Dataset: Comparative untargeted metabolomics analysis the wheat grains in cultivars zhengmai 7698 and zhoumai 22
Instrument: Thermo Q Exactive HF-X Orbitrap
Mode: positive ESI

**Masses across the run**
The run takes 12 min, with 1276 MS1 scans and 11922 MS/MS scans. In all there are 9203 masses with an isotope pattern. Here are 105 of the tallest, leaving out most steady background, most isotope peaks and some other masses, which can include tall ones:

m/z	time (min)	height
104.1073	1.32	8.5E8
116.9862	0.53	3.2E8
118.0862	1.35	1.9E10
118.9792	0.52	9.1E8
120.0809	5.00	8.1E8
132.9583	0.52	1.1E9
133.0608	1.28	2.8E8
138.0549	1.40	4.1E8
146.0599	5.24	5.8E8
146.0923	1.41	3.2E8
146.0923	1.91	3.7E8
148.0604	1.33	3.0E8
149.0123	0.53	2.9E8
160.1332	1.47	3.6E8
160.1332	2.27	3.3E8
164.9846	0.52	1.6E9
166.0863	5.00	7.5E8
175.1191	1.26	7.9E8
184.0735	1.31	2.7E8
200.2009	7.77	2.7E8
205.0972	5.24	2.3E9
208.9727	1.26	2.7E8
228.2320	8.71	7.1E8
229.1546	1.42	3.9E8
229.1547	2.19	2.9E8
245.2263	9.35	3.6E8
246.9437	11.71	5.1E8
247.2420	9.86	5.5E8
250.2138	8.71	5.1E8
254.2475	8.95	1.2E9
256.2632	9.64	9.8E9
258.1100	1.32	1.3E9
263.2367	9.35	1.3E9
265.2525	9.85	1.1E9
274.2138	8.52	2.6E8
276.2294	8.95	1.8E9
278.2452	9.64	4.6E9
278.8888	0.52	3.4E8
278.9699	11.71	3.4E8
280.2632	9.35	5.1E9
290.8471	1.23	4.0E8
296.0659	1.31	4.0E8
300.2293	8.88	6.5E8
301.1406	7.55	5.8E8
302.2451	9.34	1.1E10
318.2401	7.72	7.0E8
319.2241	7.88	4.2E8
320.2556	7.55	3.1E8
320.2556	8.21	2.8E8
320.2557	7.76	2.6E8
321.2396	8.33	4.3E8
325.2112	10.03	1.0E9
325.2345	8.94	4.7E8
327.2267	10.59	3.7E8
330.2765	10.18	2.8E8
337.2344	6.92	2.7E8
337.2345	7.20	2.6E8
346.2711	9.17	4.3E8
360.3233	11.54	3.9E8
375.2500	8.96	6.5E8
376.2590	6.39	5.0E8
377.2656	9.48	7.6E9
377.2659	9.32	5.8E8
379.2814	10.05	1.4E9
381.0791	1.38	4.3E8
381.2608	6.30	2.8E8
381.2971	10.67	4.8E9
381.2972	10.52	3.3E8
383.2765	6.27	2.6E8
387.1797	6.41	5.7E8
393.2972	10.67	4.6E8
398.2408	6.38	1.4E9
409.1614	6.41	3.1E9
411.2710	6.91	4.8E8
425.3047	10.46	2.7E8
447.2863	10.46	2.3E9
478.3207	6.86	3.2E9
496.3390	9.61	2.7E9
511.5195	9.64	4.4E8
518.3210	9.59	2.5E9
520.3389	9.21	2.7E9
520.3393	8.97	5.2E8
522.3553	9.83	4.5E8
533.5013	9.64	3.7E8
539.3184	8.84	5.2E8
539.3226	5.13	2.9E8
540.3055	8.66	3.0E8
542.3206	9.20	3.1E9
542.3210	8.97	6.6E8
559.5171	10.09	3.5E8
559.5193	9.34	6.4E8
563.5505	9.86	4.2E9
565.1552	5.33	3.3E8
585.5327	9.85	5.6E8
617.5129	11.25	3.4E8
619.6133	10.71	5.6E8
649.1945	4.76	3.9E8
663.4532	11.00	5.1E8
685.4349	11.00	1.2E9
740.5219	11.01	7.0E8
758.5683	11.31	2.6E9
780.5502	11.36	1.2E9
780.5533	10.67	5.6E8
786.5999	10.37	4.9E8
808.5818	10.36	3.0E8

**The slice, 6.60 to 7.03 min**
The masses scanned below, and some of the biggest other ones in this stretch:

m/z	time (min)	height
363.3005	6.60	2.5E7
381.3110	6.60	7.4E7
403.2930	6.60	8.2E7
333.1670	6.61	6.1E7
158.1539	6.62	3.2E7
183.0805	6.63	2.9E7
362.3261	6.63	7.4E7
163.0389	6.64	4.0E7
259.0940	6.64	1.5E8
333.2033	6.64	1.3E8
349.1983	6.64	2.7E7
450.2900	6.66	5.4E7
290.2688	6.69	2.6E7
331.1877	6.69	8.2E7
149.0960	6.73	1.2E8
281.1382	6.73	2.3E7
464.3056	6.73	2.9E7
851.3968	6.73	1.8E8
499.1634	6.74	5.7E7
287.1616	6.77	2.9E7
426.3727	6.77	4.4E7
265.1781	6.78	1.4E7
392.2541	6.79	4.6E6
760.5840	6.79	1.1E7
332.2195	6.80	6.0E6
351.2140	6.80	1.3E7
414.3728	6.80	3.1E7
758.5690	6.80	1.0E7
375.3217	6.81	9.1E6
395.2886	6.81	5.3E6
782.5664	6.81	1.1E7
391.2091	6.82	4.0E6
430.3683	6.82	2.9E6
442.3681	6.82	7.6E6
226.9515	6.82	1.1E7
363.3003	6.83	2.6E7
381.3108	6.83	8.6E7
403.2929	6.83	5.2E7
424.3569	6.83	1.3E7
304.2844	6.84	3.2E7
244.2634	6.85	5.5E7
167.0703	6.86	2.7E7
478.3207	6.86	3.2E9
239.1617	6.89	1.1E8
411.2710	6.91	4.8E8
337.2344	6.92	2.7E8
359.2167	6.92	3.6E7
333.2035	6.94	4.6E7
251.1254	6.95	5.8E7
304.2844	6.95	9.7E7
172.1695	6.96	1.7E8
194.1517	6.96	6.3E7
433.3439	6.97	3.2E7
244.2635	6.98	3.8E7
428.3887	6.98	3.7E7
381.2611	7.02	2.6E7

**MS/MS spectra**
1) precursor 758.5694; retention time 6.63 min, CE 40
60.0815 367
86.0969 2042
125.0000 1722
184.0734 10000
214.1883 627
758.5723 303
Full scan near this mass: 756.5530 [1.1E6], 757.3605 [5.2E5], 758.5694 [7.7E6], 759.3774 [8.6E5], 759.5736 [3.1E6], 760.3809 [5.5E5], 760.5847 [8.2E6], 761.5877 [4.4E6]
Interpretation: PC 34:2, C42H80NO8P, [M+H]+; phosphatidylcholine by its class-specific fragments. Sum composition; the individual chains are not resolved.
Annotated peaks:
  758.5723 C42H81NO8P+ precursor
  184.0734 C5H15NO4P+
  125.0000 C2H6O4P+
  86.0969 C5H12N+

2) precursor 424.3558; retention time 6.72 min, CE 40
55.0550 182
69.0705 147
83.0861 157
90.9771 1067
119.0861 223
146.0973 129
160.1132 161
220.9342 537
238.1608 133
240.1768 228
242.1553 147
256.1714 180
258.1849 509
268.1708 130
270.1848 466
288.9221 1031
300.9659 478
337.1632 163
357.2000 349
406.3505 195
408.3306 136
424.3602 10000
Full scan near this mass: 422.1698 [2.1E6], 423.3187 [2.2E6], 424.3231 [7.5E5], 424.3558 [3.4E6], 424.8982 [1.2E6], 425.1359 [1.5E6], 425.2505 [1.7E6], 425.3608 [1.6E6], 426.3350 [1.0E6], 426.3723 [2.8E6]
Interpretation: Fragments with one fitting formula: 146.0973 C10H12N+, 119.0861 C9H11+, 83.0861 C6H11+, 69.0705 C5H9+, 55.0550 C4H7+. Formula: undetermined. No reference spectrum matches.

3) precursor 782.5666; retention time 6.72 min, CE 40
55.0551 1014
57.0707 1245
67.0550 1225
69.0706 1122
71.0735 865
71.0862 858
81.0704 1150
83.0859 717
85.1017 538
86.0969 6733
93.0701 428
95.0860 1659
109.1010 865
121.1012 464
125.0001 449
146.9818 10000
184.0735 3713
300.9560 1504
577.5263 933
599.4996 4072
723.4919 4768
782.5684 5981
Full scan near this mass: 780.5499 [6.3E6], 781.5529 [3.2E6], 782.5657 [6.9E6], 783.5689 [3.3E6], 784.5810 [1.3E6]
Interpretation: Ion formula probably C42H82NNaO8P+. Confidence 0.64. Likely class: Glycerophospholipids.
Annotated peaks:
  782.5684 C42H82NNaO8P+ precursor
  146.9818 C2H5NaO4P+
  121.1012 C9H13+
  109.1010 C8H13+
  95.0860 C7H11+
  93.0701 C7H9+
  86.0969 C5H12N+
  85.1017 C6H13+
  83.0859 C6H11+
  81.0704 C6H9+
  71.0862 C5H11+
  69.0706 C5H9+
  67.0550 C5H7+
  57.0707 C4H9+
  55.0551 C4H7+

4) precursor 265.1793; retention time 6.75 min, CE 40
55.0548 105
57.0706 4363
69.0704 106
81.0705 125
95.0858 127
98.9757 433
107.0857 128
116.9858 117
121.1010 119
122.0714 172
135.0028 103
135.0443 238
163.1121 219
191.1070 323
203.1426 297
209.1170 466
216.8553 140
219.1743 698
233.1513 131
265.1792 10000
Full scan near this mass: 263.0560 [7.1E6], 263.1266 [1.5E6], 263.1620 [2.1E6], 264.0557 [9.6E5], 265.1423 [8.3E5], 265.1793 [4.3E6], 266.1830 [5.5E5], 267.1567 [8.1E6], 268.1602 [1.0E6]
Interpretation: C16H25O3+; most likely C16H24O3 as [M+H]+. No structure assigned. A better scan would help confirm this. Confidence 0.92.
Chance of each structure for C16H24O3 [M+H]+:
  2-(3,5-ditert-butyl-4-hydroxyphenyl)acetic acid, CC(C)(C)c1cc(CC(=O)O)cc(C(C)(C)C)c1O, p=0.15
  1-(3,5-ditert-butyl-4-hydroxyphenyl)-2-hydroxyethanone, CC(C)(C)c1cc(C(=O)CO)cc(C(C)(C)C)c1O (in silico), p=0.03
  none of these, p=0.82
Annotated peaks:
  265.1792 C16H25O3+ precursor
  219.1743 C15H23O+ loss of CH2O2
  209.1170 C12H17O3+ loss of C4H8
  191.1070 C12H15O2+ loss of C4H10O
  163.1121 C11H15O+ loss of C5H10O2
  135.0443 C8H7O2+ loss of C8H18O
  57.0706 C4H9+

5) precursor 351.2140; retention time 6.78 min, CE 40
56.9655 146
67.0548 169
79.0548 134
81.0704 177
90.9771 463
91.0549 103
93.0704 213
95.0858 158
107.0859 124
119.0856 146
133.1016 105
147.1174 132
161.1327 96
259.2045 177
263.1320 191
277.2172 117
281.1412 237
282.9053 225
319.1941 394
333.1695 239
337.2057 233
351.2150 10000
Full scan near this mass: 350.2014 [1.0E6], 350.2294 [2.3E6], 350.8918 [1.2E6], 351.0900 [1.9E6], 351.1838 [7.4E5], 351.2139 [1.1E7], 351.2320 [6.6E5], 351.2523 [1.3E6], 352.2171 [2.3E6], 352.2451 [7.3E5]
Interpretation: Ion formula probably C18H32NaO5+. Confidence 0.59.
Annotated peaks:
  351.2150 C18H32NaO5+ precursor
  277.2172 C18H29O2+
  259.2045 C16H28NaO+ loss of C2H4O4
  161.1327 C12H17+
  147.1174 C11H15+
  133.1016 C10H13+
  119.0856 C9H11+
  107.0859 C8H11+
  95.0858 C7H11+
  93.0704 C7H9+
  91.0549 C7H7+
  81.0704 C6H9+
  79.0548 C6H7+
  67.0548 C5H7+

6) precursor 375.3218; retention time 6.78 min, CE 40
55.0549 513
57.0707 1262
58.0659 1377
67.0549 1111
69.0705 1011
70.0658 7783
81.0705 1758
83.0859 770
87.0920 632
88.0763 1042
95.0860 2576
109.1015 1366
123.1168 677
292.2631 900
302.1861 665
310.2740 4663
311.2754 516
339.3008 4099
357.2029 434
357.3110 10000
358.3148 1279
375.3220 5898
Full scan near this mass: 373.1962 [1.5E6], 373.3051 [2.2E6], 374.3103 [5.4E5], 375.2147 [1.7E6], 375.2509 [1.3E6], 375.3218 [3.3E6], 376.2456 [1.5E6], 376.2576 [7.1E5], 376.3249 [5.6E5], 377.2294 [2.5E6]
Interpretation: Ion formula probably C20H43N2O4+. Confidence 0.63.
Annotated peaks:
  375.3220 C20H43N2O4+ precursor
  357.3110 C20H41N2O3+ loss of H2O
  339.3008 C20H39N2O2+ loss of 2 H2O
  310.2740 C19H36NO2+
  292.2631 C19H34NO+
  123.1168 C9H15+
  109.1015 C8H13+
  95.0860 C7H11+
  88.0763 C4H10NO+
  87.0920 C4H11N2+
  83.0859 C6H11+
  81.0705 C6H9+
  70.0658 C4H8N+
  69.0705 C5H9+
  67.0549 C5H7+
  58.0659 C3H8N+
  57.0707 C4H9+
  55.0549 C4H7+

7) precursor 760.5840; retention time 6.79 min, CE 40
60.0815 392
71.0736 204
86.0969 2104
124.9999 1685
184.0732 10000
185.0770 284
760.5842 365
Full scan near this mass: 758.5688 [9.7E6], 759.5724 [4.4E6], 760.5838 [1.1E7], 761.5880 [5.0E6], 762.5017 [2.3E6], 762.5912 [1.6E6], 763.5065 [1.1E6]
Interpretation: PC 34:1, C42H82NO8P, [M+H]+; phosphatidylcholine by its class-specific fragments.
Annotated peaks:
  760.5842 C42H83NO8P+ precursor
  184.0732 C5H15NO4P+
  124.9999 C2H6O4P+
  86.0969 C5H12N+

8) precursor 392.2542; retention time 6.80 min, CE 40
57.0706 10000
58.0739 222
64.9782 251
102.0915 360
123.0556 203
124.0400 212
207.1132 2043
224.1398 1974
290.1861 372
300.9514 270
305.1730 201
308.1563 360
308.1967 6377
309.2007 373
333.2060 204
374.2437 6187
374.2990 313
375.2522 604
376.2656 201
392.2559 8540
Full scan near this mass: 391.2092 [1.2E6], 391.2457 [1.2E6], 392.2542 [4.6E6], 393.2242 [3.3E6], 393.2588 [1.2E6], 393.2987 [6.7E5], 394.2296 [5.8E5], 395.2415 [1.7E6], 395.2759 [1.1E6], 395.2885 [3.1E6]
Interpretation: C21H34N3O4+; most likely C21H33N3O4 as [M+H]+. No structure assigned. Confidence 0.75.
Chance of each structure for C21H33N3O4 [M+H]+:
  CC(C)(C)C(=O)Nc1cc(NC(=O)C(C)(C)C)c(O)c(NC(=O)C(C)(C)C)c1 (in silico), p=0.19
  none of these, p=0.81
Annotated peaks:
  392.2559 C21H34N3O4+ precursor
  374.2437 C21H32N3O3+ loss of H2O
  308.1967 C16H26N3O3+ loss of C5H8O
  224.1398 C11H18N3O2+ loss of C10H16O2
  207.1132 C11H15N2O2+ loss of C10H19NO2
  57.0706 C4H9+

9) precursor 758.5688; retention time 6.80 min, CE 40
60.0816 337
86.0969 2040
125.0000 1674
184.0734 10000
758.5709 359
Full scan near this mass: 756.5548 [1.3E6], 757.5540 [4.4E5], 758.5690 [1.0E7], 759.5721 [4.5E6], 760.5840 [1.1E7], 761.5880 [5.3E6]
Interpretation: Fragments are those of a phosphatidylcholine. Mass fits PC 34:2, C42H80NO8P, as [M+H]+.
Annotated peaks:
  758.5709 C42H81NO8P+ precursor
  184.0734 C5H15NO4P+
  125.0000 C2H6O4P+
  86.0969 C5H12N+

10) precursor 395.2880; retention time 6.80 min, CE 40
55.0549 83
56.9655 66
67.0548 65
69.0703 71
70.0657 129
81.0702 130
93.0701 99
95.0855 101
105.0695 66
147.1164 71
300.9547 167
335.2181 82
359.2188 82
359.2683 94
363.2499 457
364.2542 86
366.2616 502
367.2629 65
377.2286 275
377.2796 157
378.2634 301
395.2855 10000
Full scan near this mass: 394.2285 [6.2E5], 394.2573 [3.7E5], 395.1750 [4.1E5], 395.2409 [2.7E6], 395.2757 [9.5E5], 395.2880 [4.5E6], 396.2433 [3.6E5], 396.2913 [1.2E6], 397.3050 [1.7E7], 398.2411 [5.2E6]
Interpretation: Precursor loses NH3 to 378.2634, H2O to 377.2796, 2 H2O to 359.2683. Fragments with one fitting formula: 105.0695 C8H9+, 95.0855 C7H11+, 93.0701 C7H9+, 81.0702 C6H9+, 70.0657 C4H8N+, 69.0703 C5H9+, 67.0548 C5H7+, 55.0549 C4H7+. Often a marker: 70.0657 (proline immonium); isomers are possible. Formula: undetermined. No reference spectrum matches.

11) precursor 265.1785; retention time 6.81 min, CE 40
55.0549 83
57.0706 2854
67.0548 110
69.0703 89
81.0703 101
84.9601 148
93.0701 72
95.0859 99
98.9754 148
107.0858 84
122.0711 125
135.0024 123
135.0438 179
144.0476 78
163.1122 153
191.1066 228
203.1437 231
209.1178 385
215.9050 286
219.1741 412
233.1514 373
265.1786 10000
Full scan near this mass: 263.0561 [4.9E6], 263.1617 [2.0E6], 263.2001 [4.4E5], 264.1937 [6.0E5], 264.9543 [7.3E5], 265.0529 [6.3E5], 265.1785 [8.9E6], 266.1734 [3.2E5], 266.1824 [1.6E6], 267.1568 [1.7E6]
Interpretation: Ion formula probably C14H26NaO3+. Confidence 0.63.
Annotated peaks:
  265.1786 C14H26NaO3+ precursor
  233.1514 C13H22NaO2+ loss of CH4O
  163.1122 C11H15O+
  57.0706 C4H9+

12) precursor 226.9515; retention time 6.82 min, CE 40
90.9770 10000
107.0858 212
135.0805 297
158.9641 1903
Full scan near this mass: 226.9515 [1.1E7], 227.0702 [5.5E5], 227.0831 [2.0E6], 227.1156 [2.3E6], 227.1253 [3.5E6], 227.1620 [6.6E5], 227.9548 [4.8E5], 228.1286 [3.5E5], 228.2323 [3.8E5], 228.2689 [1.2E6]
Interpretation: Reads as salt cluster ion. Confidence 0.97.

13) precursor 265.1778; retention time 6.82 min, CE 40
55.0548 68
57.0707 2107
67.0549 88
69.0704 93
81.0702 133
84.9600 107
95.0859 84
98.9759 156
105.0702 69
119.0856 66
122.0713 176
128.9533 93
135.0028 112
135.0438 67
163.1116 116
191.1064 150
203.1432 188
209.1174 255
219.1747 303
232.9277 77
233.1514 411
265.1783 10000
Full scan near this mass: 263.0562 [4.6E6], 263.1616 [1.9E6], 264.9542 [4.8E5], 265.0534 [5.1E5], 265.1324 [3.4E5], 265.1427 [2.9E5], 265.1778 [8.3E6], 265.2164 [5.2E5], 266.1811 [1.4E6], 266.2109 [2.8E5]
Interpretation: Ion formula probably C14H26NaO3+. Confidence 0.63.
Annotated peaks:
  265.1783 C14H26NaO3+ precursor
  233.1514 C13H22NaO2+ loss of CH4O
  163.1116 C11H15O+
  81.0702 C6H9+ loss of C8H17NaO3
  69.0704 C5H9+ loss of C9H17NaO3
  67.0549 C5H7+ loss of C9H19NaO3
  57.0707 C4H9+

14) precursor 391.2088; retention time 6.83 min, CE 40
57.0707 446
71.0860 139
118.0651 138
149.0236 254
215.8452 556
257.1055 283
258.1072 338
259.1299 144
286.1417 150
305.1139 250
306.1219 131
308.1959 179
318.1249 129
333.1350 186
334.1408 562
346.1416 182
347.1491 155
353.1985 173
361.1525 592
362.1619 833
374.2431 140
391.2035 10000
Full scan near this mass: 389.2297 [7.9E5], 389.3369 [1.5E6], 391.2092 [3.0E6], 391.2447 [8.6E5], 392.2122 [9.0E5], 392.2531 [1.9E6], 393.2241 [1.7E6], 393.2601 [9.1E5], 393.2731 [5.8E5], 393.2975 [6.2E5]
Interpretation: Fragments with one fitting formula: 118.0651 C8H8N+, 71.0860 C5H11+, 57.0707 C4H9+. Formula: undetermined. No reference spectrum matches.

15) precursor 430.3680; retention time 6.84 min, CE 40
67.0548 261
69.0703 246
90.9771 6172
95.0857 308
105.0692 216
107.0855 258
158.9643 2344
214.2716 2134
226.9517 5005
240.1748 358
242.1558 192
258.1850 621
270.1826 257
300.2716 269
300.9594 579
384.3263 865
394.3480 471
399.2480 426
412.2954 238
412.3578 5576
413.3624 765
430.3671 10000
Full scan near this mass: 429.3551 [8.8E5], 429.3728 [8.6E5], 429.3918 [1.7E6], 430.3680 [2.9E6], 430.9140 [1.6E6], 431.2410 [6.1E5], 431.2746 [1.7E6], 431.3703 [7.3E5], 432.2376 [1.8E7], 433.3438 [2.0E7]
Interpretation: Precursor loses H2O to 412.3578, C2H6O to 384.3263. Formula: undetermined. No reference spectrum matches.

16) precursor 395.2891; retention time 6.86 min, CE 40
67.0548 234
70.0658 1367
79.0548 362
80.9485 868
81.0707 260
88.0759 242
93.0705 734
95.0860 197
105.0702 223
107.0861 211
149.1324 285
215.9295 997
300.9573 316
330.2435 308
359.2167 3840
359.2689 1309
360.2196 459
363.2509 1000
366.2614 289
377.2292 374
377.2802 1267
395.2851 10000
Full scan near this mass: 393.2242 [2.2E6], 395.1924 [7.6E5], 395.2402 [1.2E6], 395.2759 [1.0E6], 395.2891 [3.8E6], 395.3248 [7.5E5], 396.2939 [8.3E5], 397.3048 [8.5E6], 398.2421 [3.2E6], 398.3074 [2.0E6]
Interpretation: Precursor loses H2O to 377.2802, 2 H2O to 359.2689. Fragments with one fitting formula: 149.1324 C11H17+, 107.0861 C8H11+, 105.0702 C8H9+, 95.0860 C7H11+, 93.0705 C7H9+, 88.0759 C4H10NO+, 81.0707 C6H9+, 79.0548 C6H7+, 70.0658 C4H8N+, 67.0548 C5H7+. Often a marker: 70.0658 (proline immonium); isomers are possible. Formula: undetermined. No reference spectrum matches.

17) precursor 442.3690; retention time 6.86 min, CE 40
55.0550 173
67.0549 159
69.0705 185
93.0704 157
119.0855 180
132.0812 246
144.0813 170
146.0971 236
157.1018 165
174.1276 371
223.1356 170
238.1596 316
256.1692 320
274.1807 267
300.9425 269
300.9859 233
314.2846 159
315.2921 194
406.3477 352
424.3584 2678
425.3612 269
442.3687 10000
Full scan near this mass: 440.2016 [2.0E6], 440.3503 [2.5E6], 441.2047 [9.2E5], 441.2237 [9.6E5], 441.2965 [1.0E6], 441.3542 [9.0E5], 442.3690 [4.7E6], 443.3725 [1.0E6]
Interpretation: Composition C29H48NO2+; not identified further. Confidence 0.98.
Annotated peaks:
  442.3687 C29H48NO2+ precursor
  424.3584 C29H46NO+ loss of H2O
  406.3477 C29H44N+ loss of 2 H2O
  314.2846 C22H36N+ loss of C7H12O2
  274.1807 C17H24NO2+ loss of C12H24
  238.1596 C17H20N+
  174.1276 C12H16N+
  157.1018 C12H13+
  146.0971 C10H12N+
  144.0813 C10H10N+
  132.0812 C9H10N+
  119.0855 C9H11+
  93.0704 C7H9+
  69.0705 C5H9+
  67.0549 C5H7+
  55.0550 C4H7+

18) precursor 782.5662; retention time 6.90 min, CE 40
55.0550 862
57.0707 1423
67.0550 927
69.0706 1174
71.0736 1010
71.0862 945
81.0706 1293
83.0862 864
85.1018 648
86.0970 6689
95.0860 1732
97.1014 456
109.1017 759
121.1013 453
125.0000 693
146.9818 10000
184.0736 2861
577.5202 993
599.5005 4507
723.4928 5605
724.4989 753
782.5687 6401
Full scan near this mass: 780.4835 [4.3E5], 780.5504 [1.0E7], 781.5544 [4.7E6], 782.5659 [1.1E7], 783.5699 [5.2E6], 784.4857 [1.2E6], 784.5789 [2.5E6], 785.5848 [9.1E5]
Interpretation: Ion formula probably C42H82NNaO8P+. Confidence 0.64. Likely class: Glycerophospholipids.
Annotated peaks:
  782.5687 C42H82NNaO8P+ precursor
  723.4928 C39H73NaO8P+ loss of C3H9N
  599.5005 C37H68NaO4+ loss of C5H14NO4P
  146.9818 C2H5NaO4P+
  121.1013 C9H13+
  109.1017 C8H13+
  97.1014 C7H13+
  95.0860 C7H11+
  86.0970 C5H12N+
  85.1018 C6H13+
  83.0862 C6H11+
  81.0706 C6H9+
  71.0862 C5H11+
  69.0706 C5H9+
  67.0550 C5H7+
  57.0707 C4H9+
  55.0550 C4H7+

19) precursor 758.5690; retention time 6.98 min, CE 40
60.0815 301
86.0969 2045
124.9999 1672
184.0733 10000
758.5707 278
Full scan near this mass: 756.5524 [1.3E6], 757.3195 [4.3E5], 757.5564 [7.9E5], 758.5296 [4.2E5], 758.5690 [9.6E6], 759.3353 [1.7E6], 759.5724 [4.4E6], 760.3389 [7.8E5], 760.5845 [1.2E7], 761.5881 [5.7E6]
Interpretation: PC 34:2, C42H80NO8P, [M+H]+; phosphatidylcholine by its class-specific fragments.
Annotated peaks:
  758.5707 C42H81NO8P+ precursor
  184.0733 C5H15NO4P+
  124.9999 C2H6O4P+
  86.0969 C5H12N+

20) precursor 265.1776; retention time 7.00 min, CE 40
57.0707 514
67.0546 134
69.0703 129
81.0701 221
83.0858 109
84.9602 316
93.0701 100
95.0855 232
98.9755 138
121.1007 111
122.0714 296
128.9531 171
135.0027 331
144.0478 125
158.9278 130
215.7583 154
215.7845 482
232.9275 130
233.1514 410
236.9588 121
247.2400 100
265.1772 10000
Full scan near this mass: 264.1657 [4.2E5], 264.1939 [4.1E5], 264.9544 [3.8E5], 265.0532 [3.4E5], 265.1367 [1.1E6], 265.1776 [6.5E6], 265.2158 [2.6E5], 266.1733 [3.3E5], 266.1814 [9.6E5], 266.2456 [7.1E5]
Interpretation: Ion formula probably C14H26NaO3+. Confidence 0.81.
Annotated peaks:
  265.1772 C14H26NaO3+ precursor
  233.1514 C13H22NaO2+ loss of CH4O
  121.1007 C9H13+
  95.0855 C7H11+ loss of C7H15NaO3
  93.0701 C7H9+
  83.0858 C6H11+ loss of C8H15NaO3
  81.0701 C6H9+ loss of C8H17NaO3
  69.0703 C5H9+ loss of C9H17NaO3
  67.0546 C5H7+ loss of C9H19NaO3
  57.0707 C4H9+

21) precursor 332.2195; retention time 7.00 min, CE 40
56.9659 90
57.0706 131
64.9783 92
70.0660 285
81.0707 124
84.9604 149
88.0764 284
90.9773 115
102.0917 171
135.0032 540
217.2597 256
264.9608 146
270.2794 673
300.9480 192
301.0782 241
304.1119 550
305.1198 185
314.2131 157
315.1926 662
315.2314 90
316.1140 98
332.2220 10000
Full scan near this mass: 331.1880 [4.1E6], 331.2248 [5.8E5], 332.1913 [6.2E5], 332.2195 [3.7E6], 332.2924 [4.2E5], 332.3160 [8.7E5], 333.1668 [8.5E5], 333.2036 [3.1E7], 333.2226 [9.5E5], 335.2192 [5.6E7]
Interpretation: Ion formula probably C20H30NO3+.

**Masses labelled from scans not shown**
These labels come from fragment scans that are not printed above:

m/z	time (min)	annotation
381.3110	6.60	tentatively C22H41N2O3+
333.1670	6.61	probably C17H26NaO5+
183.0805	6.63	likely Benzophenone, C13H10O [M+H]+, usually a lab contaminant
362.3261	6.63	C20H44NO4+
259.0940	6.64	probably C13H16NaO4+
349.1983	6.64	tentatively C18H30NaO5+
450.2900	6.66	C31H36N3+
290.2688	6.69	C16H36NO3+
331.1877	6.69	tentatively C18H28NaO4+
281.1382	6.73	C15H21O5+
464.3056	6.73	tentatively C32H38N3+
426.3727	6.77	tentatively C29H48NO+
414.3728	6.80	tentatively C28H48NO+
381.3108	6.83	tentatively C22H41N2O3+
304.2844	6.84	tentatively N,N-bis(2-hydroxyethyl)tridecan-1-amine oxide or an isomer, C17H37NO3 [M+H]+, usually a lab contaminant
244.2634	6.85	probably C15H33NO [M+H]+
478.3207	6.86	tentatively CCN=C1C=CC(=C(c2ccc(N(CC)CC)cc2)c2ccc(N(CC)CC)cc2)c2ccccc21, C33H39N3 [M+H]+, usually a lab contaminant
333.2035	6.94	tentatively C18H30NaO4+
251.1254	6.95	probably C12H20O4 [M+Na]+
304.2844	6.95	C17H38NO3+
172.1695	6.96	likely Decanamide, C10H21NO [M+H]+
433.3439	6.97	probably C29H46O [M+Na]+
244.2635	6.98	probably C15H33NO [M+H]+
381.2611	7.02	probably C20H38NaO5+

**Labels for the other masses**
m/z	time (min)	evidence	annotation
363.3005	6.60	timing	probably [M+H-H2O]+ of the molecule that gives 381.3110 (tentatively C22H40N2O3)
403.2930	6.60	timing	probably [M+Na]+ of the molecule that gives 381.3110 (tentatively C22H40N2O3)
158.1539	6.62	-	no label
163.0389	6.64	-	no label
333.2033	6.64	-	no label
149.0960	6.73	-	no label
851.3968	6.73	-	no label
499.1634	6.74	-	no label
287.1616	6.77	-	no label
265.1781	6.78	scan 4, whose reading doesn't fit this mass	no label
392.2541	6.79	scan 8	probably C21H33N3O4 [M+H]+
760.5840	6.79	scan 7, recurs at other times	PC 34:1, C42H82NO8P [M+H]+ (perhaps background, or a peak's tail)
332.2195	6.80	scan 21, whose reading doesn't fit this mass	no label
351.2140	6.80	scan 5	tentatively C18H32NaO5+
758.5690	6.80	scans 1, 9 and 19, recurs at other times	PC 34:2, C42H80NO8P [M+H]+ (perhaps background, or a peak's tail)
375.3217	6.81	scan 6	tentatively C20H43N2O4+
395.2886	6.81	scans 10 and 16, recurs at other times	no label (perhaps background, or a peak's tail)
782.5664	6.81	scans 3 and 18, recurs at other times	tentatively C42H82NNaO8P+ (perhaps background, or a peak's tail)
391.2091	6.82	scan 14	no label
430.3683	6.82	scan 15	no label
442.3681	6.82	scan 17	C29H48NO2+
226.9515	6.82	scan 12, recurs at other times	probably a salt cluster ion (perhaps background, or a peak's tail)
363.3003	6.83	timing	probably [M+H-H2O]+ of the molecule that gives 381.3108 (tentatively C22H40N2O3)
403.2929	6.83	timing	probably [M+Na]+ of the molecule that gives 381.3108 (tentatively C22H40N2O3)
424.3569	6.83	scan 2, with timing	probably an in-source fragment of the molecule that gives 442.3681 (C29H48NO2+)
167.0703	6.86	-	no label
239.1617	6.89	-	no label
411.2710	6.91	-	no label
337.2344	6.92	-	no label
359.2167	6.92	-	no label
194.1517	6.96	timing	probably [M+Na]+ of the molecule that gives 172.1695 (likely Decanamide)
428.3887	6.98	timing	probably [M+NH4]+ of the molecule that gives 433.3439 (C29H46O)

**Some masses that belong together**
- At 6.60 min, 3 masses probably come from one molecule, C22H40N2O3: 381.3110 [M+H]+, 403.2930 [M+Na]+ and 363.3005 [M+H-H2O]+.
- At 6.83 min, 3 masses probably come from one molecule, C22H40N2O3: 381.3108 [M+H]+, 403.2929 [M+Na]+ and 363.3003 [M+H-H2O]+.
- At 6.96 min, 2 masses probably come from one molecule, likely Decanamide (C10H21NO): 172.1695 [M+H]+ and 194.1517 [M+Na]+.
- At 6.97 min, 2 masses probably come from one molecule, C29H46O: 433.3439 [M+Na]+ and 428.3887 [M+NH4]+.